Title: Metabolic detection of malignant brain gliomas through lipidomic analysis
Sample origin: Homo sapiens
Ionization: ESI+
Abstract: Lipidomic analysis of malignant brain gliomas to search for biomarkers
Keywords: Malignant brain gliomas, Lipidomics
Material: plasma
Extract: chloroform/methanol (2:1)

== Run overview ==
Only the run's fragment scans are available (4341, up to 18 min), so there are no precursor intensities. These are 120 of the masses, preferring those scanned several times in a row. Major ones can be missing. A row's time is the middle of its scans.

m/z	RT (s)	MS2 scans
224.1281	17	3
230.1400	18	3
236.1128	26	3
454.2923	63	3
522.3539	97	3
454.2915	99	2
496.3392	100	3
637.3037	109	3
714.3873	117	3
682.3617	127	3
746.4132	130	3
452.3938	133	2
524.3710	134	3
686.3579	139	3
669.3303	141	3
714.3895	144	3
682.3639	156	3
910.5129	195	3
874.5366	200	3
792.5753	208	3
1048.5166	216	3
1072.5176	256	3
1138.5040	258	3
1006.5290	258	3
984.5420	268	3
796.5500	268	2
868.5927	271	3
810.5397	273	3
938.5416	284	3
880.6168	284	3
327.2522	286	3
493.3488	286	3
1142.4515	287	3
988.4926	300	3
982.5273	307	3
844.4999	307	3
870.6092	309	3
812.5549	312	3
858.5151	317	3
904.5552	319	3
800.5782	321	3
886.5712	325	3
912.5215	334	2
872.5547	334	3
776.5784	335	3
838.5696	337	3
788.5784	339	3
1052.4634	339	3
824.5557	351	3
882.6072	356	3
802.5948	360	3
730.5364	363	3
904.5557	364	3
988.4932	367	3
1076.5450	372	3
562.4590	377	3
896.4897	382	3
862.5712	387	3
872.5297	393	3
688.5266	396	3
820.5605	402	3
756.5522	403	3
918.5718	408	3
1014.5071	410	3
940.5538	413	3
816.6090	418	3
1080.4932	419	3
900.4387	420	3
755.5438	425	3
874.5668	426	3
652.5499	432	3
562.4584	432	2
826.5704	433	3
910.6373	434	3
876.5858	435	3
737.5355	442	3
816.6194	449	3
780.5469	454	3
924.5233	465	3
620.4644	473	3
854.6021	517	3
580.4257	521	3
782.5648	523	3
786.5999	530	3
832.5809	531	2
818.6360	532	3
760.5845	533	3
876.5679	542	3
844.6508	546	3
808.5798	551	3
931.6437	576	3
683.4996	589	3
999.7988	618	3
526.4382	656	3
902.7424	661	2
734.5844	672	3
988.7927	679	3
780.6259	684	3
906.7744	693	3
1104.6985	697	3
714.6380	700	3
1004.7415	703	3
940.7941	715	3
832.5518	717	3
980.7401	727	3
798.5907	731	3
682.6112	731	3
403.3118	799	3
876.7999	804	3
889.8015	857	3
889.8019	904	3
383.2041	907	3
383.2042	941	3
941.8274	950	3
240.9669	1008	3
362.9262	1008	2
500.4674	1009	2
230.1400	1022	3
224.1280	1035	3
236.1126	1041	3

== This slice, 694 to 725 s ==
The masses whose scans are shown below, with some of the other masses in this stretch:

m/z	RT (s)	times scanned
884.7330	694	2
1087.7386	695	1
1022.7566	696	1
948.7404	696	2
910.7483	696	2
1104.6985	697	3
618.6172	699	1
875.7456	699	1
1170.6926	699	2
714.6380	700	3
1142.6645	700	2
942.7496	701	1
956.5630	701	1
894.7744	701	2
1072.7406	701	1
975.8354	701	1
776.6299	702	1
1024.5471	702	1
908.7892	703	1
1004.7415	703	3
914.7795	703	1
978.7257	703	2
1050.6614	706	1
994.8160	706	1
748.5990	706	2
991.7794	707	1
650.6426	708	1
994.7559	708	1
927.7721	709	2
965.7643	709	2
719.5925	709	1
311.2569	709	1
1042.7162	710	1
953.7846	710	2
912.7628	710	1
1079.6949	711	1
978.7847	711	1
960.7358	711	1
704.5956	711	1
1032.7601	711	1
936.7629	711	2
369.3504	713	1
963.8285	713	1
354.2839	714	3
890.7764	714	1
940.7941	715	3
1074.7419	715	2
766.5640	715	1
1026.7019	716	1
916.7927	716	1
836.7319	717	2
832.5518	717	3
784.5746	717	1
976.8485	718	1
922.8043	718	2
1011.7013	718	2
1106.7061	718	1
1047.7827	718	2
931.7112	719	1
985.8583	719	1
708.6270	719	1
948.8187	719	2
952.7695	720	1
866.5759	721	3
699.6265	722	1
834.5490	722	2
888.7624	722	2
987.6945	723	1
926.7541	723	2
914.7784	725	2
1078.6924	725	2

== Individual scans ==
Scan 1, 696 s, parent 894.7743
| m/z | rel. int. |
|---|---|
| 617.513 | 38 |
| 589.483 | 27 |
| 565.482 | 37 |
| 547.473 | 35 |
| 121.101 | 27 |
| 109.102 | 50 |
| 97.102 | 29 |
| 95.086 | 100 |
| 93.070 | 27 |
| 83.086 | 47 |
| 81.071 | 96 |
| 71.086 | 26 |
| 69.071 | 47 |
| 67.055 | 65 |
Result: Ion formula probably C54H104NO8+.
Peak assignments:
67.055 = C5H7+
69.071 = C5H9+
71.086 = C5H11+
81.071 = C6H9+
83.086 = C6H11+
93.070 = C7H9+
95.086 = C7H11+
97.102 = C7H13+
109.102 = C8H13+
121.101 = C9H13+
547.473 = C35H63O4+
565.482 = C35H65O5+

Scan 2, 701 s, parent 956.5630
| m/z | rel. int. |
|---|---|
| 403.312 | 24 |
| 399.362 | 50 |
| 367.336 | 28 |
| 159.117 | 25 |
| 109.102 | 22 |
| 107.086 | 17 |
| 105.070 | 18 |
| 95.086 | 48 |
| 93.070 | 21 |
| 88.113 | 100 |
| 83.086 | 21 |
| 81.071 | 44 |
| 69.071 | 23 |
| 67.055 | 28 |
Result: Small ions: 159.117 C12H15+, 109.102 C8H13+, 107.086 C8H11+, 105.070 C8H9+, 95.086 C7H11+, 93.070 C7H9+, 88.113 C5H14N+, 83.086 C6H11+, 81.071 C6H9+, 69.071 C5H9+, 67.055 C5H7+. No formula scored well. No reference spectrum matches.

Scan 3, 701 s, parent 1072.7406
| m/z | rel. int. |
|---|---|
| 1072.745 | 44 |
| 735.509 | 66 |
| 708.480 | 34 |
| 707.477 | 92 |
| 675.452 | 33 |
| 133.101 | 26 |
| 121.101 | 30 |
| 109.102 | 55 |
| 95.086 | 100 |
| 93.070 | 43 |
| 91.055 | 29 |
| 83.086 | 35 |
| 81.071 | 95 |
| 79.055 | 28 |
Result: Small ions: 133.101 C10H13+, 121.101 C9H13+, 109.102 C8H13+, 95.086 C7H11+, 93.070 C7H9+, 91.055 C7H7+, 83.086 C6H11+, 81.071 C6H9+, 79.055 C6H7+. Commonly read as 91.055 (benzyl or tropylium), though other structures fit. No formula scored well. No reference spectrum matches.

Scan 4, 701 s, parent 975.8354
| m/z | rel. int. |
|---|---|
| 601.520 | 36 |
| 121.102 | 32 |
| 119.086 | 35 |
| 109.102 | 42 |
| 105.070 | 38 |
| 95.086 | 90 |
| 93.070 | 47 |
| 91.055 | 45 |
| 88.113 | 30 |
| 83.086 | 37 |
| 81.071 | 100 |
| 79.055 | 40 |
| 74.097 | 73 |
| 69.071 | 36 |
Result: Small ions: 121.102 C9H13+, 119.086 C9H11+, 109.102 C8H13+, 105.070 C8H9+, 95.086 C7H11+, 93.070 C7H9+, 91.055 C7H7+, 88.113 C5H14N+, 83.086 C6H11+, 81.071 C6H9+, 79.055 C6H7+, 74.097 C4H12N+, 69.071 C5H9+. Commonly read as 91.055 (benzyl or tropylium), though other structures fit. No formula scored well. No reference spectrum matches.

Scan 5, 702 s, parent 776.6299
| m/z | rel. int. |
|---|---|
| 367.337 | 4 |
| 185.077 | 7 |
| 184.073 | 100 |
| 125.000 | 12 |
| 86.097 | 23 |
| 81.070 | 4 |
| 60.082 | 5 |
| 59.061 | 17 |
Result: Small ions: 86.097 C5H12N+, 60.082 C3H10N+, 59.061 C2H7N2+. No formula scored well. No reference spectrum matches.

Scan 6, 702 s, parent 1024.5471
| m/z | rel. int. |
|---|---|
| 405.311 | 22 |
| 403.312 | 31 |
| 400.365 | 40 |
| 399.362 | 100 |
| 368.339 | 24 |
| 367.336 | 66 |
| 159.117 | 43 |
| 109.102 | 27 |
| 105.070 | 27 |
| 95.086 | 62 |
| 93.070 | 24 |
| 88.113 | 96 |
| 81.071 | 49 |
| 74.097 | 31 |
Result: Small ions: 159.117 C12H15+, 109.102 C8H13+, 105.070 C8H9+, 95.086 C7H11+, 93.070 C7H9+, 88.113 C5H14N+, 81.071 C6H9+, 74.097 C4H12N+. No formula scored well. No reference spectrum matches.

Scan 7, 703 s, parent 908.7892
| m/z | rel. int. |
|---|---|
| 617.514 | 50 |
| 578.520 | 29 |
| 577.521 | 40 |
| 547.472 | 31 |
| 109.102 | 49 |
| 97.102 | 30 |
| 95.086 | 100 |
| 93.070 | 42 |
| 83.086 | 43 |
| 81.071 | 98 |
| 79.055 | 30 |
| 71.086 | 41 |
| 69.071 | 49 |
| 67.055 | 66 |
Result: Ion formula probably C55H106NO8+.
Peak assignments:
67.055 = C5H7+
69.071 = C5H9+
71.086 = C5H11+
79.055 = C6H7+
81.071 = C6H9+
83.086 = C6H11+
93.070 = C7H9+
95.086 = C7H11+
97.102 = C7H13+
109.102 = C8H13+
547.472 = C35H63O4+
577.521 = C37H69O4+

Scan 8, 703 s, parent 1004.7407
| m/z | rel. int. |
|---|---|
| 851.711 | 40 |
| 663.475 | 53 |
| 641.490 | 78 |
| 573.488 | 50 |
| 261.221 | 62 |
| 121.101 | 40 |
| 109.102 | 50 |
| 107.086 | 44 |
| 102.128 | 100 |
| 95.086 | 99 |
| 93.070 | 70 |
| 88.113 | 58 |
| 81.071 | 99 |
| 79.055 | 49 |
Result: Small ions: 121.101 C9H13+, 109.102 C8H13+, 107.086 C8H11+, 102.128 C6H16N+, 95.086 C7H11+, 93.070 C7H9+, 88.113 C5H14N+, 81.071 C6H9+, 79.055 C6H7+. No formula scored well. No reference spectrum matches.

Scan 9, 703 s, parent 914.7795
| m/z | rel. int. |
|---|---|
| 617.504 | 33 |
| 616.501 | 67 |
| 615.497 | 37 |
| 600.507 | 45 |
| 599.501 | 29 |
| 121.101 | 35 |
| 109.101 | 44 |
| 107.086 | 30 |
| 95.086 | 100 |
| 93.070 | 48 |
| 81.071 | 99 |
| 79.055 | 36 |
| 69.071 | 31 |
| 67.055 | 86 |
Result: Ion formula C57H104NO7+; adduct and structure open. Confidence 0.96. Class: Glycerolipids.
Peak assignments:
67.055 = C5H7+
69.071 = C5H9+
79.055 = C6H7+
81.071 = C6H9+
93.070 = C7H9+
95.086 = C7H11+
107.086 = C8H11+
109.101 = C8H13+
121.101 = C9H13+
615.497 = C39H67O5+

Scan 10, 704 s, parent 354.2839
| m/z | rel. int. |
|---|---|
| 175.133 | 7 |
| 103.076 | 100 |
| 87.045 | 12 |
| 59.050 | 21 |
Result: Ion C17H40NO6+, likely [M+NH4]+ of C17H36O6; structure open. Confidence 0.95. Class: Organooxygen compounds.
Peak assignments:
59.050 = C3H7O+
87.045 = C4H7O2+
103.076 = C5H11O2+
175.133 = C9H19O3+
Structure candidates for C17H36O6 [M+NH4]+, most likely first:
CCCCOCCOCCOCOCCOCCOCCCC: 42%
none of these: 58%

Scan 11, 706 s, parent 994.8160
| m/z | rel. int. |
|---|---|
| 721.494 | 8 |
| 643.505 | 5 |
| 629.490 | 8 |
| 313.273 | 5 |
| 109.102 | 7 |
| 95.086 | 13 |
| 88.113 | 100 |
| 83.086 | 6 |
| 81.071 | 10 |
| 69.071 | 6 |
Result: Small ions: 109.102 C8H13+, 95.086 C7H11+, 88.113 C5H14N+, 83.086 C6H11+, 81.071 C6H9+, 69.071 C5H9+. No formula scored well. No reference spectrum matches.

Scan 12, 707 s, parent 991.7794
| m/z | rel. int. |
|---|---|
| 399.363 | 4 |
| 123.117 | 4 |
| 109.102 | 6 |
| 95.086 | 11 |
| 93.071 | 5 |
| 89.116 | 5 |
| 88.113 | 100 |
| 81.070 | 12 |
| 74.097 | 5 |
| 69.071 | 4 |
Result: Small ions: 109.102 C8H13+, 95.086 C7H11+, 88.113 C5H14N+, 81.070 C6H9+. No formula scored well. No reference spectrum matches.

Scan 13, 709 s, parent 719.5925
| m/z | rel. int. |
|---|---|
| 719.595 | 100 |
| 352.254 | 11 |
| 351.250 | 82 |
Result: Ion C46H80NaO4+, likely [M+Na]+ of C46H80O4; structure open. Confidence 0.78. Class: Steroids and steroid derivatives.
Peak assignments:
351.250 = C19H36NaO4+
719.595 = C46H80NaO4+ precursor

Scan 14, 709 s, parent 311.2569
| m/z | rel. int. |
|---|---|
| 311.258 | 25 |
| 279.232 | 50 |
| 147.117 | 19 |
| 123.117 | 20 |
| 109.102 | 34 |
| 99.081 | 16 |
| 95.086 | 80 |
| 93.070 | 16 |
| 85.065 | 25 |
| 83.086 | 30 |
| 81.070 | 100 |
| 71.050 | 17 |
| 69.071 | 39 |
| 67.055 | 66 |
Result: Ion formula C19H35O3+; adduct and structure open. Confidence 0.99.
Peak assignments:
67.055 = C5H7+
69.071 = C5H9+
71.050 = C4H7O+
81.070 = C6H9+
83.086 = C6H11+
85.065 = C5H9O+
93.070 = C7H9+
95.086 = C7H11+
99.081 = C6H11O+
109.102 = C8H13+
123.117 = C9H15+
147.117 = C11H15+
279.232 = C18H31O2+ (CH4O lost)
311.258 = C19H35O3+ precursor

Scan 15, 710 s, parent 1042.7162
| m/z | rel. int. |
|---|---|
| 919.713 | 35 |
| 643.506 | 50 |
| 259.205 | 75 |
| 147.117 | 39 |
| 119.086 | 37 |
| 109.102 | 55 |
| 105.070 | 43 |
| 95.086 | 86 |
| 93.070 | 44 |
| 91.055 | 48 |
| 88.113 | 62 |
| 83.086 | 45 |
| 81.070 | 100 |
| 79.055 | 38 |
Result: Small ions: 147.117 C11H15+, 119.086 C9H11+, 109.102 C8H13+, 105.070 C8H9+, 95.086 C7H11+, 93.070 C7H9+, 91.055 C7H7+, 88.113 C5H14N+, 83.086 C6H11+, 81.070 C6H9+, 79.055 C6H7+. Commonly read as 91.055 (benzyl or tropylium), though other structures fit. No formula scored well. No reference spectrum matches.

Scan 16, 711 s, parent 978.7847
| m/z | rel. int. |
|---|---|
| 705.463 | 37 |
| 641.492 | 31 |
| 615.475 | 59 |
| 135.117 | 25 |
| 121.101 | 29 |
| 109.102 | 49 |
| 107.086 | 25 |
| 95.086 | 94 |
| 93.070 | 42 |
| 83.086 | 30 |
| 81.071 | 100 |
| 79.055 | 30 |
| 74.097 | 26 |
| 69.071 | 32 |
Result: Small ions: 135.117 C10H15+, 121.101 C9H13+, 109.102 C8H13+, 107.086 C8H11+, 95.086 C7H11+, 93.070 C7H9+, 83.086 C6H11+, 81.071 C6H9+, 79.055 C6H7+, 74.097 C4H12N+, 69.071 C5H9+. No formula scored well. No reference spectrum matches.

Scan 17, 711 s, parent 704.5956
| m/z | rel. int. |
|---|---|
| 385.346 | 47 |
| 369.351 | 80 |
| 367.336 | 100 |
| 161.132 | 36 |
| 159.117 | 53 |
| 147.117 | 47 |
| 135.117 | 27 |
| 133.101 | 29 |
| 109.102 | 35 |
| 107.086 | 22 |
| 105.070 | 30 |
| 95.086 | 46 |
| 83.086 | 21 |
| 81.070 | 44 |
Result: Ion formula probably C45H79NNaO3+. This ion alone may not settle the call. Confidence 0.74.
Peak assignments:
81.070 = C6H9+
83.086 = C6H11+
95.086 = C7H11+
105.070 = C8H9+
107.086 = C8H11+
109.102 = C8H13+
133.101 = C10H13+
135.117 = C10H15+
147.117 = C11H15+
159.117 = C12H15+
161.132 = C12H17+

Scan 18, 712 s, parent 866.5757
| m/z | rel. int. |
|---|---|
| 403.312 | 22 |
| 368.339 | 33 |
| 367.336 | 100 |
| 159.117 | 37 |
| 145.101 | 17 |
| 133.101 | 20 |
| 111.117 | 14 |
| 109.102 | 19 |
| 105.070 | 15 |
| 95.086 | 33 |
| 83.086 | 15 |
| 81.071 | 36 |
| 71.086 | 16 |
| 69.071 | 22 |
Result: Small ions: 159.117 C12H15+, 145.101 C11H13+, 133.101 C10H13+, 111.117 C8H15+, 109.102 C8H13+, 105.070 C8H9+, 95.086 C7H11+, 83.086 C6H11+, 81.071 C6H9+, 71.086 C5H11+, 69.071 C5H9+. No formula scored well. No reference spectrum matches.

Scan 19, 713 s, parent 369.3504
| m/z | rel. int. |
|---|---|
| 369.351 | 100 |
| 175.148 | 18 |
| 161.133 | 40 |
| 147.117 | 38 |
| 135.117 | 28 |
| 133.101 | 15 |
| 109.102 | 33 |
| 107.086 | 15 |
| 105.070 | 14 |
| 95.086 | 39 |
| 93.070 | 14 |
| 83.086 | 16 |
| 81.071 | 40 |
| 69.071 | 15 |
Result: Ion formula C27H45+; adduct and structure open. Confidence 1.00. Class: Steroids and steroid derivatives.
Peak assignments:
69.071 = C5H9+
81.071 = C6H9+
83.086 = C6H11+
93.070 = C7H9+
95.086 = C7H11+
105.070 = C8H9+
107.086 = C8H11+
109.102 = C8H13+
133.101 = C10H13+
135.117 = C10H15+
147.117 = C11H15+
161.133 = C12H17+
175.148 = C13H19+
369.351 = C27H45+ precursor

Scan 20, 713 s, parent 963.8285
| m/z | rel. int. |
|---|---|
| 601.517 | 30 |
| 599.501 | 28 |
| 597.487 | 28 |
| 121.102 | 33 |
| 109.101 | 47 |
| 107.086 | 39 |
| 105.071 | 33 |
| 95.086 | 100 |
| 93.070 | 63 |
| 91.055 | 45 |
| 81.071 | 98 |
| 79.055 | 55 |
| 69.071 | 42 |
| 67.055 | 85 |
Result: Ion formula probably C58H111N2O8+. This ion alone may not settle the call. Confidence 0.57.
Peak assignments:
67.055 = C5H7+
69.071 = C5H9+
79.055 = C6H7+
81.071 = C6H9+
91.055 = C7H7+
93.070 = C7H9+
95.086 = C7H11+
105.071 = C8H9+
107.086 = C8H11+
109.101 = C8H13+
121.102 = C9H13+
597.487 = C34H65N2O6+
599.501 = C34H67N2O6+
601.517 = C34H69N2O6+

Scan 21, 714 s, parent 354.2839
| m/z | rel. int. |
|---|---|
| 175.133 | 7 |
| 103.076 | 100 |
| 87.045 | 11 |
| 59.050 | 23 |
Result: Ion C17H40NO6+, likely [M+NH4]+ of C17H36O6; structure open. Confidence 0.95. Class: Organooxygen compounds.
Peak assignments:
59.050 = C3H7O+
87.045 = C4H7O2+
103.076 = C5H11O2+
175.133 = C9H19O3+
Structure candidates for C17H36O6 [M+NH4]+, most likely first:
CCCCOCCOCCOCOCCOCCOCCCC: 42%
none of these: 58%

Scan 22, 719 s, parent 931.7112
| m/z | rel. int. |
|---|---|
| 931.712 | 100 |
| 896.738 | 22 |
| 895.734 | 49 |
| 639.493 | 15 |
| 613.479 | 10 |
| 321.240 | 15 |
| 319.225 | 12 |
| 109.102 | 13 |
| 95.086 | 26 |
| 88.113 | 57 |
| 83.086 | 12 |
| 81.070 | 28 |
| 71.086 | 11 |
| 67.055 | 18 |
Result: Small ions: 109.102 C8H13+, 95.086 C7H11+, 88.113 C5H14N+, 83.086 C6H11+, 81.070 C6H9+, 71.086 C5H11+, 67.055 C5H7+. No formula scored well. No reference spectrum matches.

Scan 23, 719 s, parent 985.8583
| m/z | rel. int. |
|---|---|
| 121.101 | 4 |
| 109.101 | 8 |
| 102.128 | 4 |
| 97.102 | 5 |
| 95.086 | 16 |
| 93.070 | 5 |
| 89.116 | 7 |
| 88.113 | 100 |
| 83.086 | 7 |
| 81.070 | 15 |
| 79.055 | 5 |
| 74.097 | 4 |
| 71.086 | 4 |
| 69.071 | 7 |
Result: Small ions: 109.101 C8H13+, 95.086 C7H11+, 93.070 C7H9+, 88.113 C5H14N+, 83.086 C6H11+, 81.070 C6H9+, 69.071 C5H9+. No formula scored well. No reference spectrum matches.

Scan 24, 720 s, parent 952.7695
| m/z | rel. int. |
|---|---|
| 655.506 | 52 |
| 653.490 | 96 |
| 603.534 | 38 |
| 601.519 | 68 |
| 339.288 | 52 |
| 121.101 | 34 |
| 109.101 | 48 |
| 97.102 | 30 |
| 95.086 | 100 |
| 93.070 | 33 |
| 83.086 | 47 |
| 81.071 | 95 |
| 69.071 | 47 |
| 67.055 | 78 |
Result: Small ions: 121.101 C9H13+, 109.101 C8H13+, 97.102 C7H13+, 95.086 C7H11+, 93.070 C7H9+, 83.086 C6H11+, 81.071 C6H9+, 69.071 C5H9+, 67.055 C5H7+. No formula scored well. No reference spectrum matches.

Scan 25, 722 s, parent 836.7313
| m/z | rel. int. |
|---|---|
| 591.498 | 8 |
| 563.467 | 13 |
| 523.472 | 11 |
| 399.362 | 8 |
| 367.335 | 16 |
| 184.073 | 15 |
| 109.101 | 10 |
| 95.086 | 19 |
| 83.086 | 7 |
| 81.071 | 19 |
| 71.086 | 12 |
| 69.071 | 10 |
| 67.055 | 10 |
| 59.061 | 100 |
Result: Ion formula probably C51H98NO7+. Confidence 0.59.
Peak assignments:
67.055 = C5H7+
69.071 = C5H9+
71.086 = C5H11+
81.071 = C6H9+
83.086 = C6H11+
95.086 = C7H11+
109.101 = C8H13+
367.335 = C27H43+
399.362 = C28H47O+
523.472 = C33H63O4+
563.467 = C35H63O5+
591.498 = C37H67O5+

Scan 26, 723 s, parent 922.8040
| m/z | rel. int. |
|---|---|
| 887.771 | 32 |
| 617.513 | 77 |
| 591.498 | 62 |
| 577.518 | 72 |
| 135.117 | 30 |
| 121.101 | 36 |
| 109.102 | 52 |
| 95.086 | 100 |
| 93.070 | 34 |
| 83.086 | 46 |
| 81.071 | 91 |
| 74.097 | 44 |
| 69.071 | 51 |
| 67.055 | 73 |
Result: Ion formula probably C56H108NO8+. Confidence 0.73.
Peak assignments:
67.055 = C5H7+
69.071 = C5H9+
81.071 = C6H9+
83.086 = C6H11+
93.070 = C7H9+
95.086 = C7H11+
109.102 = C8H13+
121.101 = C9H13+
135.117 = C10H15+
577.518 = C37H69O4+
591.498 = C37H67O5+
887.771 = C56H103O7+ (H2O + NH3 lost)

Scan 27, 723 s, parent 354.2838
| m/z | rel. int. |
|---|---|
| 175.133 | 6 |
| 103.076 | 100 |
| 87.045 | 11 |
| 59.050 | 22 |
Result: Ion C17H40NO6+, likely [M+NH4]+ of C17H36O6; structure open. Confidence 0.95.
Peak assignments:
59.050 = C3H7O+
87.045 = C4H7O2+
103.076 = C5H11O2+
175.133 = C9H19O3+
Structure candidates for C17H36O6 [M+NH4]+, most likely first:
CCCCOCCOCCOCOCCOCCOCCCC: 42%
none of these: 58%

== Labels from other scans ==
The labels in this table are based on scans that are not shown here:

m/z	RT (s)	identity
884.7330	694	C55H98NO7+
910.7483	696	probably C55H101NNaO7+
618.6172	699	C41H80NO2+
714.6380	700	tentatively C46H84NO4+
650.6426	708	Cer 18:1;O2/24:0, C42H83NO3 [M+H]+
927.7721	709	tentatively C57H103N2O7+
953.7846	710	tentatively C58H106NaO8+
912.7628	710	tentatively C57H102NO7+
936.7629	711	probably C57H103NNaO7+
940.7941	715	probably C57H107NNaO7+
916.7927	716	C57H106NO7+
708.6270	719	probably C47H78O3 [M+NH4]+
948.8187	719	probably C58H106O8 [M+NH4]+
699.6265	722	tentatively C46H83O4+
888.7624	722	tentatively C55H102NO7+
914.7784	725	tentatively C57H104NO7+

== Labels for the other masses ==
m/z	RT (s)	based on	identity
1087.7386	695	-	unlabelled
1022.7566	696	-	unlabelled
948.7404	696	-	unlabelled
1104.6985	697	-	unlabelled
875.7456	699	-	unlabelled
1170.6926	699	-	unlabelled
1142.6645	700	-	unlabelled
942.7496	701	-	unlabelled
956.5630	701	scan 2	unlabelled
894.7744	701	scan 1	tentatively C54H104NO8+
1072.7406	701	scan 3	unlabelled
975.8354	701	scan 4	unlabelled
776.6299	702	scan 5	unlabelled
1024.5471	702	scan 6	unlabelled
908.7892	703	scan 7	tentatively C55H106NO8+
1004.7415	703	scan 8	unlabelled
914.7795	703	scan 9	C57H104NO7+
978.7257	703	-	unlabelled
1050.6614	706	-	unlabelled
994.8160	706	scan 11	unlabelled
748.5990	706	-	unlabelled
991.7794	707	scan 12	unlabelled
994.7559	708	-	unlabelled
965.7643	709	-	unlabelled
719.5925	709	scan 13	probably C46H80O4 [M+Na]+
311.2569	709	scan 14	C19H35O3+
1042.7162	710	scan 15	unlabelled
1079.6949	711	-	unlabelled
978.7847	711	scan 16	unlabelled
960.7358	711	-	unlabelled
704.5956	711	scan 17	tentatively C45H79NNaO3+
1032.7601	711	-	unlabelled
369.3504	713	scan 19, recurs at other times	C27H45+ (perhaps background, or a peak's tail)
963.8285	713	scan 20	tentatively C58H111N2O8+
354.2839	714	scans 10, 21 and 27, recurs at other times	probably C17H36O6 [M+NH4]+ (perhaps background, or a peak's tail)
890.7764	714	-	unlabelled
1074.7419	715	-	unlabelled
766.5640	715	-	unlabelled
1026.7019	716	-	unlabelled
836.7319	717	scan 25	tentatively C51H98NO7+
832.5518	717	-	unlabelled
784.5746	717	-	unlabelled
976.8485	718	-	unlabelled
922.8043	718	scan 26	tentatively C56H108NO8+
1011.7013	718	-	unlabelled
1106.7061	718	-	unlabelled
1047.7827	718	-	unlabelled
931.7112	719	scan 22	unlabelled
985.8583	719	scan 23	unlabelled
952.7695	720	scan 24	unlabelled
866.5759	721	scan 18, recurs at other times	unlabelled (perhaps background, or a peak's tail)
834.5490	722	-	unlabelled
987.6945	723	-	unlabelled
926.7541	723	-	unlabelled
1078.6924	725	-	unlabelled